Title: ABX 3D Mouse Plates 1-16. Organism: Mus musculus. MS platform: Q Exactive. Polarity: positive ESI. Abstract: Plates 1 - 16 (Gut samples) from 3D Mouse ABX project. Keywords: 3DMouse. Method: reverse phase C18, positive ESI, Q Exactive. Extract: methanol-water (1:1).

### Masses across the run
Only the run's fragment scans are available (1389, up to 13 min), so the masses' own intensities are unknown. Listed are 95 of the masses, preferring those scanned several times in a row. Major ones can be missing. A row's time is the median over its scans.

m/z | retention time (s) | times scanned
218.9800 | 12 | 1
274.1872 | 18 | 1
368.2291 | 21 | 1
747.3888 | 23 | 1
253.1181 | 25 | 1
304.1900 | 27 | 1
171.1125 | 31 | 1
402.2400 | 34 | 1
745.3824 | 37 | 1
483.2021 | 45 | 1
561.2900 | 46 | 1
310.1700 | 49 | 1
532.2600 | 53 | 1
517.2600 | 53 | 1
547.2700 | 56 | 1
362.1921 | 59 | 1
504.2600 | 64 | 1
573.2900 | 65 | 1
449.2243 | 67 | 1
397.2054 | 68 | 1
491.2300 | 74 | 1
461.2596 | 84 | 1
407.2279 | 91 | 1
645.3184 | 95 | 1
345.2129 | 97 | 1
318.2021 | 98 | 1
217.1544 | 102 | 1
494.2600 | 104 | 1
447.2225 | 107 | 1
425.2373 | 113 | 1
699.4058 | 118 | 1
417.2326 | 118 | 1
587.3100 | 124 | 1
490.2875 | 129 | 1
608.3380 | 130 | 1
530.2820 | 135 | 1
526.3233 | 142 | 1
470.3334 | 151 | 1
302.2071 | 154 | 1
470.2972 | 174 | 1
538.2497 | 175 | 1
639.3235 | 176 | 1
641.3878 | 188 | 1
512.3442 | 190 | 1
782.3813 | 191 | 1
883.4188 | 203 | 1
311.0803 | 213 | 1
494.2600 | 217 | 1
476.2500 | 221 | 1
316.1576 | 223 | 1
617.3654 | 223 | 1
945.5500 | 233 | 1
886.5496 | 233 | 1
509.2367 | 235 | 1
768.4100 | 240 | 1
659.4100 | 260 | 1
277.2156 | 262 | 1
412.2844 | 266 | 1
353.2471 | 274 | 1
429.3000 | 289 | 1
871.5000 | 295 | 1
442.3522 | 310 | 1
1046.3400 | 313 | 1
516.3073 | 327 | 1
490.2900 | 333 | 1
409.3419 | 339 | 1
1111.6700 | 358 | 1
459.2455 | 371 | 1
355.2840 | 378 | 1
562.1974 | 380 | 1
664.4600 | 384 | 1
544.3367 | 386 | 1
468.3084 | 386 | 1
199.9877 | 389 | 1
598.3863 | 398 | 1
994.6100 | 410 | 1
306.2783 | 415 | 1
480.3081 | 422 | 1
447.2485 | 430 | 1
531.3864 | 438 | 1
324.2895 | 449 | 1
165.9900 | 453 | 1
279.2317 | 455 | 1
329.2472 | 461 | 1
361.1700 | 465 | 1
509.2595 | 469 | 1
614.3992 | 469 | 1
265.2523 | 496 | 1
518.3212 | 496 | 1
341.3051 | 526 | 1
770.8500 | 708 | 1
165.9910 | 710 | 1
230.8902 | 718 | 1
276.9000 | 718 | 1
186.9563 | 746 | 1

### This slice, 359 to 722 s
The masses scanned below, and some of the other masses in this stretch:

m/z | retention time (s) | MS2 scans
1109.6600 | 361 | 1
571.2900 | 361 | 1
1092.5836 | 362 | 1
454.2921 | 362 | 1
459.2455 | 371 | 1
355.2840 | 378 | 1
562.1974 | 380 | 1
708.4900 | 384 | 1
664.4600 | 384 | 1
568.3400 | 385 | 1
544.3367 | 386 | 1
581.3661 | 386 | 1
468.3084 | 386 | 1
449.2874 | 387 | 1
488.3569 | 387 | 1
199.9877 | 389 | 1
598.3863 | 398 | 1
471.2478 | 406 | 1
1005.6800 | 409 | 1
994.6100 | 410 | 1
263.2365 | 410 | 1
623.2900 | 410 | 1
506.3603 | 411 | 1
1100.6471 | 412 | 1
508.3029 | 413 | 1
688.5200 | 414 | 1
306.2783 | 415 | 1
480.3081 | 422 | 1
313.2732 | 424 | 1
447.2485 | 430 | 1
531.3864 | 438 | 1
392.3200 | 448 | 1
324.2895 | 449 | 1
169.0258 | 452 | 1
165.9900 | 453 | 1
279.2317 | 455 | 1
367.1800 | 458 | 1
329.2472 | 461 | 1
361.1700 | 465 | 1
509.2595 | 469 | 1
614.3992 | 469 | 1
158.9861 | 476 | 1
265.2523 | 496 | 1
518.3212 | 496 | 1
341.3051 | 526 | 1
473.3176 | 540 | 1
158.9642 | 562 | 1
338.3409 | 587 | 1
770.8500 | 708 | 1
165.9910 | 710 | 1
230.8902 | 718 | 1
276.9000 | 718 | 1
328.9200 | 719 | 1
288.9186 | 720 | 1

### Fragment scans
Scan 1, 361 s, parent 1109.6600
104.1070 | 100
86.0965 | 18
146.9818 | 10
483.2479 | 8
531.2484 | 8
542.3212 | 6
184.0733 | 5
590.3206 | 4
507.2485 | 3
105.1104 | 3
Tentative composition C56H100N2NaO14P2+. (p = 0.64).
Peak formulas, by exact mass:
86.0965: C5H12N+
104.1070: C5H14NO+
146.9818: C2H5NaO4P+

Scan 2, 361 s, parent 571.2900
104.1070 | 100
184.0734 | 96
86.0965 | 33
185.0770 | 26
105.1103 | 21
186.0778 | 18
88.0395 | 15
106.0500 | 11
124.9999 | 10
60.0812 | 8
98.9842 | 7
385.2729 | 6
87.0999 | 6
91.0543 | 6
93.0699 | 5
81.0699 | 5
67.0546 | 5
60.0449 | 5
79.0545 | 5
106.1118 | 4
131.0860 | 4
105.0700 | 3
Small ions: 106.0500 C3H8NO3+, 104.1070 C5H14NO+, 93.0699 C7H9+, 91.0543 C7H7+, 88.0395 C3H6NO2+, 86.0965 C5H12N+, 81.0699 C6H9+, 67.0546 C5H7+, 60.0812 C3H10N+, 60.0449 C2H6NO+. Possible markers: 104.1070 (choline).

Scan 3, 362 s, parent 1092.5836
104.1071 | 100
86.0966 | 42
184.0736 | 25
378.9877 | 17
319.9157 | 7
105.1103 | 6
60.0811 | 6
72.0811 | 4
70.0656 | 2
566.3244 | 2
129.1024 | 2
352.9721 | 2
Small ions: 104.1071 C5H14NO+, 86.0966 C5H12N+, 60.0811 C3H10N+. Possible markers: 104.1071 (choline).

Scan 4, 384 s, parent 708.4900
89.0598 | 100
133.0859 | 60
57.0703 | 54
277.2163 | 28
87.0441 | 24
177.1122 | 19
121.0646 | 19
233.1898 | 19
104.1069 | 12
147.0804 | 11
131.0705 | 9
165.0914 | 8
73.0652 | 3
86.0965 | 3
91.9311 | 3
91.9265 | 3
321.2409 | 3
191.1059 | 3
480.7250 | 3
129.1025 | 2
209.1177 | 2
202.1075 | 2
[M+NH4]+ of C36H66O12, probably Octoxynol-11, CC(C)(C)CC(C)(C)c1ccc(OCCOCCOCCOCCOCCOCCOCCOCCOCCOCCOCCO)cc1. (p = 0.75). Class: Benzene and substituted derivatives.
Peak formulas, by exact mass:
57.0703: C4H9+
87.0441: C4H7O2+
89.0598: C4H9O2+
121.0646: C8H9O+
131.0705: C6H11O3+
133.0859: C6H13O3+
147.0804: C10H11O+
165.0914: C10H13O2+
177.1122: C8H17O4+
233.1898: C16H25O+
277.2163: C18H29O2+
Ranked candidates for C36H66O12 [M+NH4]+:
Octoxynol-11, CC(C)(C)CC(C)(C)c1ccc(OCCOCCOCCOCCOCCOCCOCCOCCOCCOCCOCCO)cc1 75%
CCCCCCCCc1ccc(OCCOCCOCCOCCOCCOCCOCCOCCOCCOCCOCCO)cc1 3%
something else 22%

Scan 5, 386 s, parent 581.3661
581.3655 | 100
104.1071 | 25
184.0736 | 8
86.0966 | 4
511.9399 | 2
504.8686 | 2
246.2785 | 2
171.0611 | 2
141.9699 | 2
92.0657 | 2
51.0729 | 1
Small ions: 104.1071 C5H14NO+, 86.0966 C5H12N+. Possible markers: 104.1071 (choline).

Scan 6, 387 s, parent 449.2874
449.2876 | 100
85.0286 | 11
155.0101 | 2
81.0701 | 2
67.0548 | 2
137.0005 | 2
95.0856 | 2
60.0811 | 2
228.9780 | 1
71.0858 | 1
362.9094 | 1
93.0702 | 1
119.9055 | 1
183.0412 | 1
Small ions: 95.0856 C7H11+, 93.0702 C7H9+, 85.0286 C4H5O2+, 81.0701 C6H9+, 71.0858 C5H11+, 67.0548 C5H7+, 60.0811 C3H10N+. Possible markers: 85.0286 (the acylcarnitine marker).

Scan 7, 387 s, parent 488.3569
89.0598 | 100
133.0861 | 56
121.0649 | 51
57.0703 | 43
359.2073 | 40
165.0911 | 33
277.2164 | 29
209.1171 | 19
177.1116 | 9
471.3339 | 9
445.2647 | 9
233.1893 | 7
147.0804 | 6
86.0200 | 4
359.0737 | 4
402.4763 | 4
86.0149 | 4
[M+NH4]+ of C26H46O7, probably CC(C)(C)CC(C)(C)c1ccc(OCCOCCOCCOCCOCCOCCO)cc1. (p = 0.77). Class: Benzene and substituted derivatives.
Peak formulas, by exact mass:
57.0703: C4H9+
121.0649: C8H9O+
147.0804: C10H11O+
165.0911: C10H13O2+
209.1171: C12H17O3+
233.1893: C16H25O+
359.2073: C18H31O7+
471.3339: C26H47O7+ (loss of NH3)
Ranked candidates for C26H46O7 [M+NH4]+:
CC(C)(C)CC(C)(C)c1ccc(OCCOCCOCCOCCOCCOCCO)cc1 77%
something else 23%

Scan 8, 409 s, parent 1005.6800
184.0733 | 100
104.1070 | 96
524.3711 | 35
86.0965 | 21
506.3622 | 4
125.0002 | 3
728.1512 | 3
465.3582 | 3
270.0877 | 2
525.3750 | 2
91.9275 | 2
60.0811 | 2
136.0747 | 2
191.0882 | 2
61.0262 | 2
Small ions: 104.1070 C5H14NO+, 86.0965 C5H12N+. Possible markers: 104.1070 (choline).

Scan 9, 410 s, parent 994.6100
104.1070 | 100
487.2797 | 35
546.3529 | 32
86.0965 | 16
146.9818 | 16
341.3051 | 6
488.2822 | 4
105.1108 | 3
Small ions: 104.1070 C5H14NO+, 86.0965 C5H12N+. Possible markers: 104.1070 (choline), 86.0965 (leucine or isoleucine immonium).

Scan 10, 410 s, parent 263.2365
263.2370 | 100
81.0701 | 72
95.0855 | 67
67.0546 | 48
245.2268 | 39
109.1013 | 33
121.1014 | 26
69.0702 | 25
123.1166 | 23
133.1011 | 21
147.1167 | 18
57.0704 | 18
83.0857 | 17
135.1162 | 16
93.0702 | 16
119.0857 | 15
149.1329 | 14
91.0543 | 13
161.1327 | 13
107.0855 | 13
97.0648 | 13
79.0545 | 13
Ion formula C18H31O+; adduct and structure open. (p = 1.00). Class: Fatty Acyls.
Peak formulas, by exact mass:
57.0704: C4H9+
67.0546: C5H7+
69.0702: C5H9+
79.0545: C6H7+
81.0701: C6H9+
83.0857: C6H11+
91.0543: C7H7+
93.0702: C7H9+
95.0855: C7H11+
97.0648: C6H9O+
107.0855: C8H11+
109.1013: C8H13+
119.0857: C9H11+
121.1014: C9H13+
123.1166: C9H15+
133.1011: C10H13+
135.1162: C10H15+
147.1167: C11H15+
149.1329: C11H17+
161.1327: C12H17+
245.2268: C18H29+ (loss of H2O)
263.2370: precursor

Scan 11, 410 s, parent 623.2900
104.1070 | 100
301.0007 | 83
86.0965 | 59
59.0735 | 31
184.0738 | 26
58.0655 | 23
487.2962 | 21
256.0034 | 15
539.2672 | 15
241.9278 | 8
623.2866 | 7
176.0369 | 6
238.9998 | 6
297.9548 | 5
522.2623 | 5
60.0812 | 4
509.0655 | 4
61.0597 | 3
Small ions: 104.1070 C5H14NO+, 86.0965 C5H12N+, 58.0655 C3H8N+. Possible markers: 104.1070 (choline).

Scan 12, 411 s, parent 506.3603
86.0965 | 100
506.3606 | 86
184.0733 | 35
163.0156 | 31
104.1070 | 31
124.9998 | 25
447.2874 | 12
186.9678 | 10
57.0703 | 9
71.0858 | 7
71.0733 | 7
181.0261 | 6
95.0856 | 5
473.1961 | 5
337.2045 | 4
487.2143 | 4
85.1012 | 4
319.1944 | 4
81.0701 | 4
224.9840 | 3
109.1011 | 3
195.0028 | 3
Likely the lipid LPC 18:0 (C26H54NO7P, [M+H-H2O]+). (p = 0.86).
Peak formulas, by exact mass:
57.0703: C4H9+
71.0858: C5H11+
86.0965: C5H12N+
95.0856: C7H11+
104.1070: C5H14NO+
124.9998: C2H6O4P+
163.0156: C5H8O4P+
181.0261: C5H10O5P+
184.0733: C5H15NO4P+
447.2874: C23H44O6P+ (loss of C3H9N)
506.3606: precursor

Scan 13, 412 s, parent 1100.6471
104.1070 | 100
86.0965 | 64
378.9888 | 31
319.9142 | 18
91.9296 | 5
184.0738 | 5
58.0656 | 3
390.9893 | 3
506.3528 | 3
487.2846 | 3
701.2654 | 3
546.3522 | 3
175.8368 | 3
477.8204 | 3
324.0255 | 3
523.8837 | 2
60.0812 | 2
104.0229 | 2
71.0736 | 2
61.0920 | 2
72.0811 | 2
Small ions: 104.1070 C5H14NO+, 86.0965 C5H12N+. Possible markers: 104.1070 (choline).

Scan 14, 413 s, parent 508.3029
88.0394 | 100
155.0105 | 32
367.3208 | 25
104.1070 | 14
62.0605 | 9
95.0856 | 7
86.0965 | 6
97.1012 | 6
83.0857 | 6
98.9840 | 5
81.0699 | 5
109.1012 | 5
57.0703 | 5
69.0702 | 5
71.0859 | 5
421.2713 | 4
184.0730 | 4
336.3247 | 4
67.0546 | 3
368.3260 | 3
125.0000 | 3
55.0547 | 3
Tentative composition C24H47NO8P+. (p = 0.66).
Peak formulas, by exact mass:
57.0703: C4H9+
62.0605: C2H8NO+
69.0702: C5H9+
71.0859: C5H11+
81.0699: C6H9+
83.0857: C6H11+
86.0965: C5H12N+
88.0394: C3H6NO2+
95.0856: C7H11+
97.1012: C7H13+
98.9840: H4O4P+
104.1070: C5H14NO+
109.1012: C8H13+
155.0105: C3H8O5P+
367.3208: C23H43O3+

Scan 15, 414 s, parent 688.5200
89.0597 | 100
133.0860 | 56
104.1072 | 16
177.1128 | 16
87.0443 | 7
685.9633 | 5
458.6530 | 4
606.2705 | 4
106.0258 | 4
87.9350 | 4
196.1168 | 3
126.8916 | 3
Likely formula C34H70O12 ([M+NH4]+, ion C34H74NO12+). (p = 0.85). Class: Organooxygen compounds.
Peak formulas, by exact mass:
87.0443: C4H7O2+
89.0597: C4H9O2+
133.0860: C6H13O3+
177.1128: C8H17O4+
Ranked candidates for C34H70O12 [M+NH4]+:
CCCCCCCCCCCCOCCOCCOCCOCCOCCOCCOCCOCCOCCOCCOCCO 36%
CCCCCCCCCCC(C)OCCOCCOCCOCCOCCOCCOCCOCCOCCOCCOCCO (in silico) 4%
something else 60%

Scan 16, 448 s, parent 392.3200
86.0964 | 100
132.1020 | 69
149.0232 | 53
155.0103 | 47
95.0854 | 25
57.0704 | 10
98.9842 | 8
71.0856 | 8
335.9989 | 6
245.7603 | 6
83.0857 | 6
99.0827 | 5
Small ions: 132.1020 C6H14NO2+, 95.0854 C7H11+, 86.0964 C5H12N+, 83.0857 C6H11+, 71.0856 C5H11+, 57.0704 C4H9+. Possible markers: 86.0964 (leucine or isoleucine immonium).

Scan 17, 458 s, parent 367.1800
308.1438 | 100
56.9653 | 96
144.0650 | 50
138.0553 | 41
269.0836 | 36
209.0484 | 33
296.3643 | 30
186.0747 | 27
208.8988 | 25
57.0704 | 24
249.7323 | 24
Small ions: 144.0650 C6H10NO3+, 138.0553 C7H8NO2+, 57.0704 C4H9+.

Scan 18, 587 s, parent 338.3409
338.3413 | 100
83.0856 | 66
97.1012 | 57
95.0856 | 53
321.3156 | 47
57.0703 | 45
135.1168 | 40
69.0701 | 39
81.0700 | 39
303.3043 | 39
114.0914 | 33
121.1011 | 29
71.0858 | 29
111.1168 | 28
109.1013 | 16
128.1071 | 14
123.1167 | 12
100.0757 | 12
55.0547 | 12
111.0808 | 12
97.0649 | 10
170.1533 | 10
Likely formula C22H43NO ([M+H]+, ion C22H44NO+). (p = 0.93). Class: Fatty Acyls.
Peak formulas, by exact mass:
55.0547: C4H7+
57.0703: C4H9+
69.0701: C5H9+
71.0858: C5H11+
81.0700: C6H9+
83.0856: C6H11+
95.0856: C7H11+
97.0649: C6H9O+
97.1012: C7H13+
100.0757: C5H10NO+
109.1013: C8H13+
111.0808: C7H11O+
111.1168: C8H15+
114.0914: C6H12NO+
121.1011: C9H13+
123.1167: C9H15+
128.1071: C7H14NO+
135.1168: C10H15+
170.1533: C10H20NO+
303.3043: C22H39+ (loss of H2O + NH3)
321.3156: C22H41O+ (loss of NH3)
338.3413: precursor

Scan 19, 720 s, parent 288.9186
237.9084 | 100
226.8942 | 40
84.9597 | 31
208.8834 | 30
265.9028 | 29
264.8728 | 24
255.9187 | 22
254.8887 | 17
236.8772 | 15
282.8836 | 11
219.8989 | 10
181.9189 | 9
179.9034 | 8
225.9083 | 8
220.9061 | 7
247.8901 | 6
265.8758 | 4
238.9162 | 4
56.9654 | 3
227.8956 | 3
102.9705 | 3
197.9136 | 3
Reads as inorganic or metal-containing ion. (p = 0.80)

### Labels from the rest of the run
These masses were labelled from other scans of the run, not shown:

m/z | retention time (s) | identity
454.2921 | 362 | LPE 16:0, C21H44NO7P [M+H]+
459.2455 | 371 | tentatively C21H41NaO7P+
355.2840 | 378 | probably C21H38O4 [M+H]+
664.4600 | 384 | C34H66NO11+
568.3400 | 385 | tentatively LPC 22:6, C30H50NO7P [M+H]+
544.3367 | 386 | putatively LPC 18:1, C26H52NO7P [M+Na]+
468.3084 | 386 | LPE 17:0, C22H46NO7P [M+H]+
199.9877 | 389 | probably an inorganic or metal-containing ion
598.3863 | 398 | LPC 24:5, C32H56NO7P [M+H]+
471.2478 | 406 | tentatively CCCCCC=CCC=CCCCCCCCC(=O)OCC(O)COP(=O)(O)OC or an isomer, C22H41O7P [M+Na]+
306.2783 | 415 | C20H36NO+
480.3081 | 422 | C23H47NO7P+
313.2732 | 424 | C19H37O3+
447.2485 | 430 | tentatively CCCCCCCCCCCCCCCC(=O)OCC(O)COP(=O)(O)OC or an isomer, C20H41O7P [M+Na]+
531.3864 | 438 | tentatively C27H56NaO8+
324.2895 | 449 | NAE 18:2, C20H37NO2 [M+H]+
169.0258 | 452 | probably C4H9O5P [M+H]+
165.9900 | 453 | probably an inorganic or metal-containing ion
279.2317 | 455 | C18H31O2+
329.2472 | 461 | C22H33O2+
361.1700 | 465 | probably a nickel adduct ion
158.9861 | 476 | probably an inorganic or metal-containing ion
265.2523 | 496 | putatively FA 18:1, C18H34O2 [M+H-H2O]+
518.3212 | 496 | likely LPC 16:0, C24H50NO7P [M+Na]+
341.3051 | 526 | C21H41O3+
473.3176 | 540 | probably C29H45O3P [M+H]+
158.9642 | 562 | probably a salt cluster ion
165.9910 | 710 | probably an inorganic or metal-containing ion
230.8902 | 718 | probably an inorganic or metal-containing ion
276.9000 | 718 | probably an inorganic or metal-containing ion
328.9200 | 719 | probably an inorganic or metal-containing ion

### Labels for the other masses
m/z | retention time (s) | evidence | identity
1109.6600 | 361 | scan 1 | tentatively C56H100N2NaO14P2+
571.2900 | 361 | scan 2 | unknown
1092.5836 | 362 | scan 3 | unknown
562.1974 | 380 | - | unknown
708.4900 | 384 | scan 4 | likely Octoxynol-11, C36H66O12 [M+NH4]+, usually a lab contaminant
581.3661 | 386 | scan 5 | unknown
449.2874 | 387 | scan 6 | unknown
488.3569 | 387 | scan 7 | likely CC(C)(C)CC(C)(C)c1ccc(OCCOCCOCCOCCOCCOCCO)cc1, C26H46O7 [M+NH4]+, usually a lab contaminant
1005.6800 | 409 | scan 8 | unknown
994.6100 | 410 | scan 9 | unknown
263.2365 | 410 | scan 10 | C18H31O+
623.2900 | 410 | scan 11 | unknown
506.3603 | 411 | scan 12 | likely LPC 18:0, C26H54NO7P [M+H-H2O]+
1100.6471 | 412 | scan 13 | unknown
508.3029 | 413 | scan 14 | tentatively C24H47NO8P+
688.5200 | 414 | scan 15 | probably C34H70O12 [M+NH4]+
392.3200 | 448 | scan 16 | unknown
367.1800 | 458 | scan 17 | unknown
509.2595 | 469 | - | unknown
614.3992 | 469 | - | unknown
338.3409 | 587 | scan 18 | probably C22H43NO [M+H]+
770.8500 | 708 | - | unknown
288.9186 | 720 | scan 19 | probably an inorganic or metal-containing ion